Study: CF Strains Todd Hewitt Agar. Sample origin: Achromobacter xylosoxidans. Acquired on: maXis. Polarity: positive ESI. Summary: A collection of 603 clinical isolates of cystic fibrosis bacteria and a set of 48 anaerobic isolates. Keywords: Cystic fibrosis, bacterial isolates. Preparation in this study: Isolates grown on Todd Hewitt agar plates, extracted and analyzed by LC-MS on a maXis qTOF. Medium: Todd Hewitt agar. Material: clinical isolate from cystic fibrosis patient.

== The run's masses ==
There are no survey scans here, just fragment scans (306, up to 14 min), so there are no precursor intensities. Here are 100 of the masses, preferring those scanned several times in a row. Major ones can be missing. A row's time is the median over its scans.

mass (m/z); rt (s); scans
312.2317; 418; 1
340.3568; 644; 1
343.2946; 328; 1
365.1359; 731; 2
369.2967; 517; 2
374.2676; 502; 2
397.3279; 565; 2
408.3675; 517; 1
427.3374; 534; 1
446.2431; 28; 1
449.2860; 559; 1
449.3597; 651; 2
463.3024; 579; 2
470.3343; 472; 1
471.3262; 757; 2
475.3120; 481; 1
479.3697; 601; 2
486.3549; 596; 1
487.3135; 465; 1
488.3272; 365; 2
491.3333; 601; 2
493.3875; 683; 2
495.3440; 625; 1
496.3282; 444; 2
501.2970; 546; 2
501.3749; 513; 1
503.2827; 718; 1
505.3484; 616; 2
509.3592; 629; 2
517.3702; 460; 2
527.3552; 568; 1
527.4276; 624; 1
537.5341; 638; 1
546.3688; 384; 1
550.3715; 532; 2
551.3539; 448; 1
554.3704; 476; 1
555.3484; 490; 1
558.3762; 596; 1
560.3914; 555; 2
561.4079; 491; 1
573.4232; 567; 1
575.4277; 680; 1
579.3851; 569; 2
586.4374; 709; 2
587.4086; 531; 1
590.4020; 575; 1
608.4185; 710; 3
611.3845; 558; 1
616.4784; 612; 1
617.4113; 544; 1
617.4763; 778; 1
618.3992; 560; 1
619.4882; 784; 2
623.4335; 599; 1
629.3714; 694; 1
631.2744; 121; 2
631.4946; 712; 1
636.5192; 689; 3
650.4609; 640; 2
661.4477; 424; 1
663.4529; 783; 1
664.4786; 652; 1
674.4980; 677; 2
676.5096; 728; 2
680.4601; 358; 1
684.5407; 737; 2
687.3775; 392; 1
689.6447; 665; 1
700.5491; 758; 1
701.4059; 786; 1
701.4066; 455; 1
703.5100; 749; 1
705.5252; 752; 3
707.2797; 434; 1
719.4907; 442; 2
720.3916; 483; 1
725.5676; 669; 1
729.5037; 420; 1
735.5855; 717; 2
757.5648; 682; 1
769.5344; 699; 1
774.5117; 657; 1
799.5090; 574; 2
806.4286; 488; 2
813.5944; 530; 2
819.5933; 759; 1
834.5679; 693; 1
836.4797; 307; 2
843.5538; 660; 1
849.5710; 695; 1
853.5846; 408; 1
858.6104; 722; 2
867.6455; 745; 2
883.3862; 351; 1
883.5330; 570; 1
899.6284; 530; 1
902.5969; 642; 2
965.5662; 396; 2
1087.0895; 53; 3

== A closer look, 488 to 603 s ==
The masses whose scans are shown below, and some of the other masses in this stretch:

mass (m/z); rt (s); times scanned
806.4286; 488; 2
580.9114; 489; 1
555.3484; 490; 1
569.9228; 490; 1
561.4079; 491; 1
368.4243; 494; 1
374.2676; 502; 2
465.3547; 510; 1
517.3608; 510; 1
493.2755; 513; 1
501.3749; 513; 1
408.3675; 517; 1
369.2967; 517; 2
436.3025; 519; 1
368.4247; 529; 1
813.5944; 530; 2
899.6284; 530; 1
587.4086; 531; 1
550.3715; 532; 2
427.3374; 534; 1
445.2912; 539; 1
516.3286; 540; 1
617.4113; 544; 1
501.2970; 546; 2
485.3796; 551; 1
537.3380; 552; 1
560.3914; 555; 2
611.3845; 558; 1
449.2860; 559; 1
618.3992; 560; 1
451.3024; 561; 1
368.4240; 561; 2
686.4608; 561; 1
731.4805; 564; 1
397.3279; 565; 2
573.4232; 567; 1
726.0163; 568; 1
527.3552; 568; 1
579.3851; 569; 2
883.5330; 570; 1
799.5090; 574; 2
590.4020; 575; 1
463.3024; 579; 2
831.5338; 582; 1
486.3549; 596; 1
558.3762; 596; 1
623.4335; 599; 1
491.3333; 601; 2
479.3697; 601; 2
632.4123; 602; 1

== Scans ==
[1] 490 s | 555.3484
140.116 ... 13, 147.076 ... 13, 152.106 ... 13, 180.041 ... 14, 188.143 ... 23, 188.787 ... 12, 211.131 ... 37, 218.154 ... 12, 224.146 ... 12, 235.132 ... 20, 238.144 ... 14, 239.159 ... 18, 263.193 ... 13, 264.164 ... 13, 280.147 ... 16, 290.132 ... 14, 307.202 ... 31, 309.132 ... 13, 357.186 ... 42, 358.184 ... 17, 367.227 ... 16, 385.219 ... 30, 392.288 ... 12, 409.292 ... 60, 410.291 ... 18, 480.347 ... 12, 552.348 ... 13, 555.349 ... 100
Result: Composition C28H52NaO9+; not identified further. This scan alone may not settle the call.

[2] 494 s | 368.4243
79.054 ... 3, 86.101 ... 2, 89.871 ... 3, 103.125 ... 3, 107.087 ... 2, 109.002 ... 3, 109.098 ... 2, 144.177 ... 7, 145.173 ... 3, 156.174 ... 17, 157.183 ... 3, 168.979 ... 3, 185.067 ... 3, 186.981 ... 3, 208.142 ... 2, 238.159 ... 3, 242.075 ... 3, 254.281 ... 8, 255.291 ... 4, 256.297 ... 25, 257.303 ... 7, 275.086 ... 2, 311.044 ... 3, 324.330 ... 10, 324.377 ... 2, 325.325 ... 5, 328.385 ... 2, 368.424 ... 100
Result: C25H54N+; most likely C25H54N as [M]+. No structure assigned.

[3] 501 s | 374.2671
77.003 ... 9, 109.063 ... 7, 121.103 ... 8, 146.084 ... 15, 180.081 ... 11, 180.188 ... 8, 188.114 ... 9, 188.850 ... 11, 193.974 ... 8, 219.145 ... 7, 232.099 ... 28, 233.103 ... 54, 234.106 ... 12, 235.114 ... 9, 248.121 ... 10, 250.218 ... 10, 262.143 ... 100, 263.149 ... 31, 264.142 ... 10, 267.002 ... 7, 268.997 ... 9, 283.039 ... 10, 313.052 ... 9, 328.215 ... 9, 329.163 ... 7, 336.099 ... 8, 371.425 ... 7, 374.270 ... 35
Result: Candidate ion formulas, none certain: C23H36NO3+ 0.29.

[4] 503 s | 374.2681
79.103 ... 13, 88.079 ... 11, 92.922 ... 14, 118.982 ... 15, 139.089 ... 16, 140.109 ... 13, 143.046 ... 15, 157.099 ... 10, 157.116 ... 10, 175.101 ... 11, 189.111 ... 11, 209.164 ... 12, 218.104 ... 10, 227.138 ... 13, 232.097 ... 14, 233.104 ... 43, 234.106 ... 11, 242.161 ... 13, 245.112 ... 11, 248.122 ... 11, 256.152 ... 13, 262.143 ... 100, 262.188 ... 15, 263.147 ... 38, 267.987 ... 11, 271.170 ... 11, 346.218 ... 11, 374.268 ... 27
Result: Ion formula probably C23H36NO3+. Some main peaks are unassigned, so the spectrum may be mixed.

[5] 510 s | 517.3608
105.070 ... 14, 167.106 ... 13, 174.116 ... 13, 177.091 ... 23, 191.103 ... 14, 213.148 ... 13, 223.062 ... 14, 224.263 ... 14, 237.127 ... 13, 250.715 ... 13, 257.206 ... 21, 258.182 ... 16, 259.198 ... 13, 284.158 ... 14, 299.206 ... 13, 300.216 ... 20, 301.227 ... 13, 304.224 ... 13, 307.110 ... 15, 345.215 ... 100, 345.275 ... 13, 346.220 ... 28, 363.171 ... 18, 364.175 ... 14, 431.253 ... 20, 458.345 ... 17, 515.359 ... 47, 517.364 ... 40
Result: Small ions: 105.070 C8H9+.

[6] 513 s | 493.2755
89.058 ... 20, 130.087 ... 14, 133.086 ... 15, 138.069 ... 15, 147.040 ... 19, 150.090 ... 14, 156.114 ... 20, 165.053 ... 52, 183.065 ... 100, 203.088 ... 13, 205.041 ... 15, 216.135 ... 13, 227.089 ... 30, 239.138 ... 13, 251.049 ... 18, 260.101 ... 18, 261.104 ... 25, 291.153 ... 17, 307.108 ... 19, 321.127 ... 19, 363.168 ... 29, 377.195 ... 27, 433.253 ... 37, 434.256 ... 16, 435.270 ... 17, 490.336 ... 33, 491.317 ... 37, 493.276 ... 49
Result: Precursor loses C2H4O2 to 433.253. Small ions: 130.087 C6H12NO2+.

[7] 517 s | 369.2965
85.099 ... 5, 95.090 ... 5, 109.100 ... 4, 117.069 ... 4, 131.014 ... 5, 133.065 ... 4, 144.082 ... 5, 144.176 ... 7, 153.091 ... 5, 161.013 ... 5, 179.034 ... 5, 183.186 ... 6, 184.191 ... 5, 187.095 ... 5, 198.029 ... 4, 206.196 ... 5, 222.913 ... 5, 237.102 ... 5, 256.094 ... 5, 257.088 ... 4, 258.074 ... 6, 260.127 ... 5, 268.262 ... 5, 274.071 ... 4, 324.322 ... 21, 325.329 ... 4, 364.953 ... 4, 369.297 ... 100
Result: Small ions: 144.176 C9H22N+.

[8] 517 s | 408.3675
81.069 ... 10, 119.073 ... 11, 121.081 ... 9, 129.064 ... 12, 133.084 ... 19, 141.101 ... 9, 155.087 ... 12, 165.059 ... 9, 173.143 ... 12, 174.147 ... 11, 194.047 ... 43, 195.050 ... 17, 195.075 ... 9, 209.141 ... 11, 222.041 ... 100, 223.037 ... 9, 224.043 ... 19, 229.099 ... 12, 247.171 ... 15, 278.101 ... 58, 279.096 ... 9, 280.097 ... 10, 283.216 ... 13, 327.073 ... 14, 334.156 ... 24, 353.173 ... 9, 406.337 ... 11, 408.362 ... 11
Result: Ion formula probably C22H50NO5+. The call may need more than this one scan. Some main peaks are unassigned, so the spectrum may be mixed.

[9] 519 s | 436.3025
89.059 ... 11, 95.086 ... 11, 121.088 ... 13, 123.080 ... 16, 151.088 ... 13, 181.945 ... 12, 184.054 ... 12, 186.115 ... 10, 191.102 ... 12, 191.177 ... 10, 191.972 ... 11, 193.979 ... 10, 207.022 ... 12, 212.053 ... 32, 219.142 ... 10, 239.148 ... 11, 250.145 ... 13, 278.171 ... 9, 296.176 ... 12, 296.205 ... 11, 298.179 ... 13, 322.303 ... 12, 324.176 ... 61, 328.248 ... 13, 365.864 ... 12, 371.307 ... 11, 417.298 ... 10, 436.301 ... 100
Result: Small ions: 95.086 C7H11+, 89.059 C4H9O2+. Possible markers: 89.059 (polyethylene glycol unit).

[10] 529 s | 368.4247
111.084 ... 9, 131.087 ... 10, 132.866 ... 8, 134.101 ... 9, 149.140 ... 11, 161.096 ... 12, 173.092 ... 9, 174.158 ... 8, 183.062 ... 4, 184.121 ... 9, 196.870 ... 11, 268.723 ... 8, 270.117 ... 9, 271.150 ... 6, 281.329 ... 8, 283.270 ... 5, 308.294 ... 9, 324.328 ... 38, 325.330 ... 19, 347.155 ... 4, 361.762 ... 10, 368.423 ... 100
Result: Ion formula probably C25H54N+. This scan alone may not settle the call. Some main peaks are unassigned, so the spectrum may be mixed.

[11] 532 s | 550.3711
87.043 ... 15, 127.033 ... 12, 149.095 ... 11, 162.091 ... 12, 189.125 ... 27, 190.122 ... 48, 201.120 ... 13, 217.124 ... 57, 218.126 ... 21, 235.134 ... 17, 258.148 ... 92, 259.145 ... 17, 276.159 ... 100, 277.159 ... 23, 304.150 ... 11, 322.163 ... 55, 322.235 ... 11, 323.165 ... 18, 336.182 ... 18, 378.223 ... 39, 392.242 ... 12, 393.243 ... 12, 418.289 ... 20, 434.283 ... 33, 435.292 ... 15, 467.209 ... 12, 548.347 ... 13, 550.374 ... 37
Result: Small ions: 87.043 C4H7O2+.

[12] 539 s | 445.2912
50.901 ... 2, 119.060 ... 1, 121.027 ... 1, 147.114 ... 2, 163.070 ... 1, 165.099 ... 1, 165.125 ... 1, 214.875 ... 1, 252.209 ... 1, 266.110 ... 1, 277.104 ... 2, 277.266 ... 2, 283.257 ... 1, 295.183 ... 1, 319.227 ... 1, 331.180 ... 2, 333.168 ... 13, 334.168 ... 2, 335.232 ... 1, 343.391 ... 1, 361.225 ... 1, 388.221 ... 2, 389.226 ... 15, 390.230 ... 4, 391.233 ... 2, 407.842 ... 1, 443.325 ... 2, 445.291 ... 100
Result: Ion formula probably C25H42NaO5+. This ion alone may not settle the call.
Peaks:
445.291: C25H42NaO5+ precursor
389.226: C21H34NaO5+ (loss of C4H8)
333.168: C17H26NaO5+ (loss of C8H16)
319.227: C20H31O3+ (loss of C5H11NaO2)
277.104: C13H18NaO5+ (loss of C12H24)
165.125: C9H18NaO+

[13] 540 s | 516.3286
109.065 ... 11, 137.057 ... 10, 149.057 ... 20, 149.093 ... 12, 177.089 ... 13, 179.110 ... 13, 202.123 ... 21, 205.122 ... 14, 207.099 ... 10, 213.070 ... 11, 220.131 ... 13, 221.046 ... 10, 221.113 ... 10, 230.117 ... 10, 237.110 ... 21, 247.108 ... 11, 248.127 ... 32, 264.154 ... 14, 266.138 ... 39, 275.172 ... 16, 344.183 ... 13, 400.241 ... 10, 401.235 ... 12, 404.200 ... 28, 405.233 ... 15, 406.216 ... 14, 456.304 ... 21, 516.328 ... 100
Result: Candidate ion formulas, none certain: C25H46N3O8+ 0.11. Precursor loses C2H4O2 to 456.304.

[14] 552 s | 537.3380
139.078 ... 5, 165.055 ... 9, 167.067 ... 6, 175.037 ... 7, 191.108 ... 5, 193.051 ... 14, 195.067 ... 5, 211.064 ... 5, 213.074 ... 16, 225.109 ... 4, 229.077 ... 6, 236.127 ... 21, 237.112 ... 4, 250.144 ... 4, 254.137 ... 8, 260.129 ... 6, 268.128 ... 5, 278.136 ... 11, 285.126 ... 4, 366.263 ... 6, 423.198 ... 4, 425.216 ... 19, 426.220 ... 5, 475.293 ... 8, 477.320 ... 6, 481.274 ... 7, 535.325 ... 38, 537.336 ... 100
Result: Precursor loses C4H8 to 481.274.

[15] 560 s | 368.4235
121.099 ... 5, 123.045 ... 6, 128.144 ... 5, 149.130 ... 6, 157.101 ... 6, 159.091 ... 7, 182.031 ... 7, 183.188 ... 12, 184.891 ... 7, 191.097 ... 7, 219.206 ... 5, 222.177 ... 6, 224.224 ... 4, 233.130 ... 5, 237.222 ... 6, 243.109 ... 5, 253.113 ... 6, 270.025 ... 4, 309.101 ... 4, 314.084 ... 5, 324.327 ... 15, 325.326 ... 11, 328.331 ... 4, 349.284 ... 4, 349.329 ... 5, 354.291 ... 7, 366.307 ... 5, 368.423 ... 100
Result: Ion formula probably C25H54N+. This scan alone may not settle the call.

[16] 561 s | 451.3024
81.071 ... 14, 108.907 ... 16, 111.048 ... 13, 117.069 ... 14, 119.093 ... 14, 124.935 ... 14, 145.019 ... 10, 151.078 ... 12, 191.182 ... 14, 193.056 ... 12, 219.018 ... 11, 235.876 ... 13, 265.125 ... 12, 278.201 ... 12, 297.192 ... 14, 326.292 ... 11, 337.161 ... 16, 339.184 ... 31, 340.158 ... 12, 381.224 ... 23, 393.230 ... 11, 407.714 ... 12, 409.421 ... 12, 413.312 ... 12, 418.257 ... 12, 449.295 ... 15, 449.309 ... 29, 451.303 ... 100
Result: Ion formula probably C24H44NaO6+. Some main peaks are unassigned, so the spectrum may be mixed.

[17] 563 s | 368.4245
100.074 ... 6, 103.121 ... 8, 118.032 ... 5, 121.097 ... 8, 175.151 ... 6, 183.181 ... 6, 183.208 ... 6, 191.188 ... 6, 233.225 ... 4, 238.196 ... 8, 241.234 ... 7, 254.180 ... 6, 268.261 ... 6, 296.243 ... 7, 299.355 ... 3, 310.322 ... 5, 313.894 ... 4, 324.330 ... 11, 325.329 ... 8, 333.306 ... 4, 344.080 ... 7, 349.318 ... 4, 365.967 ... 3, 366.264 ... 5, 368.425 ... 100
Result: Ion formula probably C25H54N+. This scan alone may not settle the call.

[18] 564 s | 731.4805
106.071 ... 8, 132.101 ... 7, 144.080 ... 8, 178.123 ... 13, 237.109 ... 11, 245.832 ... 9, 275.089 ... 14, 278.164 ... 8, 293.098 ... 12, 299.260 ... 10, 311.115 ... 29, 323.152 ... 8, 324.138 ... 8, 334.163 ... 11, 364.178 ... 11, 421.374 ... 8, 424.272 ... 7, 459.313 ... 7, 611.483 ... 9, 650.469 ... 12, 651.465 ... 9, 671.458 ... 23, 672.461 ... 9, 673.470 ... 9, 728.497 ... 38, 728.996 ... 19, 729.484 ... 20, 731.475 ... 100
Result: Precursor loses C2H4O2 to 671.458. Small ions: 144.080 C10H10N+.

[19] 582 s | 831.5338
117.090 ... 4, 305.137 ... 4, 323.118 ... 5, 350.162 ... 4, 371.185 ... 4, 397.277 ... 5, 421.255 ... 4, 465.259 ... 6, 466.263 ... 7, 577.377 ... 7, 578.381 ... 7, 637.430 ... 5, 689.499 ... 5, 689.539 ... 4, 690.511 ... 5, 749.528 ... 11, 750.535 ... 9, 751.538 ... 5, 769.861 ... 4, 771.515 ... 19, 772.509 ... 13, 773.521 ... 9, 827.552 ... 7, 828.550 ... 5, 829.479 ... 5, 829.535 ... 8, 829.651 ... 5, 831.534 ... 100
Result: Precursor loses C2H4O2 to 771.515, C2H8NO4P to 690.511.

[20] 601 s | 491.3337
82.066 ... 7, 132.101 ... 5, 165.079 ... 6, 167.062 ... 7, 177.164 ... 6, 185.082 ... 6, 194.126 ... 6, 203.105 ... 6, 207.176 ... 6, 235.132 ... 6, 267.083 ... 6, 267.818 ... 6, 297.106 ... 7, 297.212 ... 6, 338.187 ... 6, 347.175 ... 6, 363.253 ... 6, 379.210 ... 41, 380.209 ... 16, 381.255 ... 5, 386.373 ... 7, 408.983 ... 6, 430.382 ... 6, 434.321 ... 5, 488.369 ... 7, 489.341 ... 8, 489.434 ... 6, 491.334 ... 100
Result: Small ions: 82.066 C5H8N+.

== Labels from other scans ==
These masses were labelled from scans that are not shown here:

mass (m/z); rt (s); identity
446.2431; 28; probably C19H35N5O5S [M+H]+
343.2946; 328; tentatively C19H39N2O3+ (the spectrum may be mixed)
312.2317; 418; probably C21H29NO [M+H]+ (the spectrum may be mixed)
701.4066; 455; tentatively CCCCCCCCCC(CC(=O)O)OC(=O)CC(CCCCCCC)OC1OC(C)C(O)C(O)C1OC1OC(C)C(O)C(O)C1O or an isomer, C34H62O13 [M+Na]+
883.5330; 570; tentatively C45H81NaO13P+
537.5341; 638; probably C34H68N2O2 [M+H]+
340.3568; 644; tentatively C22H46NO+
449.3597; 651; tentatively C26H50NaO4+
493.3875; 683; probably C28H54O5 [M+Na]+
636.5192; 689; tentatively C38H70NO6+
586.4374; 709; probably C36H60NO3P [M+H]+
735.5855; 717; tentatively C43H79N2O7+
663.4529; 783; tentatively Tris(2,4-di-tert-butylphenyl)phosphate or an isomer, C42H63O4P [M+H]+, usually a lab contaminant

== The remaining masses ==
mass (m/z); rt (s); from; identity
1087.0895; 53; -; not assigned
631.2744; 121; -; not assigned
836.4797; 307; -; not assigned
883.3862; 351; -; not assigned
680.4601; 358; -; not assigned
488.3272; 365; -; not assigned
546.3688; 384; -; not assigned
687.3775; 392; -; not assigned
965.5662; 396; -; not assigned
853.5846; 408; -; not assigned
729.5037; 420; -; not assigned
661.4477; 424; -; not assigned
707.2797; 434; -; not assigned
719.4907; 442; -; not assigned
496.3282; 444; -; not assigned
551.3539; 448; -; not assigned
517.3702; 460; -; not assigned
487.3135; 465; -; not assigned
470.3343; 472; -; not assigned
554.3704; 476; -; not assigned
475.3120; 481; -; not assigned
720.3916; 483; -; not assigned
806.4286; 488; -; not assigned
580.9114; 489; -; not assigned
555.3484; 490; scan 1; probably C28H52NaO9+
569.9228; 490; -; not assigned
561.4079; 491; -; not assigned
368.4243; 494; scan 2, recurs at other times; probably C25H54N [M]+ (perhaps background, or a peak's tail)
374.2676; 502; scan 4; tentatively C23H36NO3+ (the spectrum may be mixed)
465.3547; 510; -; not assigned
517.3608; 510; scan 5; not assigned
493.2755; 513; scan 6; not assigned
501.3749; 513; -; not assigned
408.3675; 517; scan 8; tentatively C22H50NO5+ (the spectrum may be mixed)
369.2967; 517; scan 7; not assigned
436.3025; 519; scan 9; not assigned
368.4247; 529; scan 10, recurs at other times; tentatively C25H54N+ (the spectrum may be mixed) (perhaps background, or a peak's tail)
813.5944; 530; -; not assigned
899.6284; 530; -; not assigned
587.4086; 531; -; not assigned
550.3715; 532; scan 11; not assigned
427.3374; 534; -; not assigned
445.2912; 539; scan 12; tentatively C25H42NaO5+
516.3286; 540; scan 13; not assigned
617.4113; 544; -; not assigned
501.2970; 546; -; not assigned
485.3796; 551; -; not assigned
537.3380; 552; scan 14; not assigned
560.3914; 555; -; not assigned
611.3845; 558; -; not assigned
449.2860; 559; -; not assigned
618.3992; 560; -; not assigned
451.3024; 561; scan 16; tentatively C24H44NaO6+ (the spectrum may be mixed)
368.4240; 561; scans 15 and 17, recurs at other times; tentatively C25H54N+ (perhaps background, or a peak's tail)
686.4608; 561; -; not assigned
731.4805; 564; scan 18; not assigned
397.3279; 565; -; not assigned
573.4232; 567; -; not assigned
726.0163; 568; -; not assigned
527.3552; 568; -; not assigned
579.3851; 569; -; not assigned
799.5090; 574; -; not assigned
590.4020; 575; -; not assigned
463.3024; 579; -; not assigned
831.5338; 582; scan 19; not assigned
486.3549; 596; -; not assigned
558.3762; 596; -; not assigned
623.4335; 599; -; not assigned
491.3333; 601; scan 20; not assigned
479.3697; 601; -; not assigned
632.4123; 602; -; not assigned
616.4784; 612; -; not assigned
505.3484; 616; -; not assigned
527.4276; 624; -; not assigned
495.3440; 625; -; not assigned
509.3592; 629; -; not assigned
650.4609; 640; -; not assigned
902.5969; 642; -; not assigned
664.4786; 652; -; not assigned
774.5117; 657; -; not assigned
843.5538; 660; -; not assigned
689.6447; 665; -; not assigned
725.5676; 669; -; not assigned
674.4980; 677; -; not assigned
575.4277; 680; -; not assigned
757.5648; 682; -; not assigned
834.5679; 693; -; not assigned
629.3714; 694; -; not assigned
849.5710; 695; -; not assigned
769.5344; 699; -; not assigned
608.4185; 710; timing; probably [M+Na]+ of the molecule that gives 586.4374 (C36H60NO3P)
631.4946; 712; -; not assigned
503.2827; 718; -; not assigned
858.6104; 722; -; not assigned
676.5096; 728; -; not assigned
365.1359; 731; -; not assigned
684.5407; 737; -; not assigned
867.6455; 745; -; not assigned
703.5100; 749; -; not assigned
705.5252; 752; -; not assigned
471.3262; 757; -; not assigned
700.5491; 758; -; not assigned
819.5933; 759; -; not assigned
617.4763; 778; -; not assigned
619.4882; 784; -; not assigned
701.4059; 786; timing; probably [M+K]+ of the molecule that gives 663.4529 (tentatively Tris(2,4-di-tert-butylphenyl)phosphate or an isomer), usually a lab contaminant

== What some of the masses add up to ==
- At 709 s, 2 masses probably come from one molecule, C36H60NO3P: 586.4374 [M+H]+ and 608.4185 [M+Na]+.
- At 783 s, 2 masses probably come from one molecule, tentatively Tris(2,4-di-tert-butylphenyl)phosphate or an isomer (C42H63O4P), usually a lab contaminant: 663.4529 [M+H]+ and 701.4059 [M+K]+.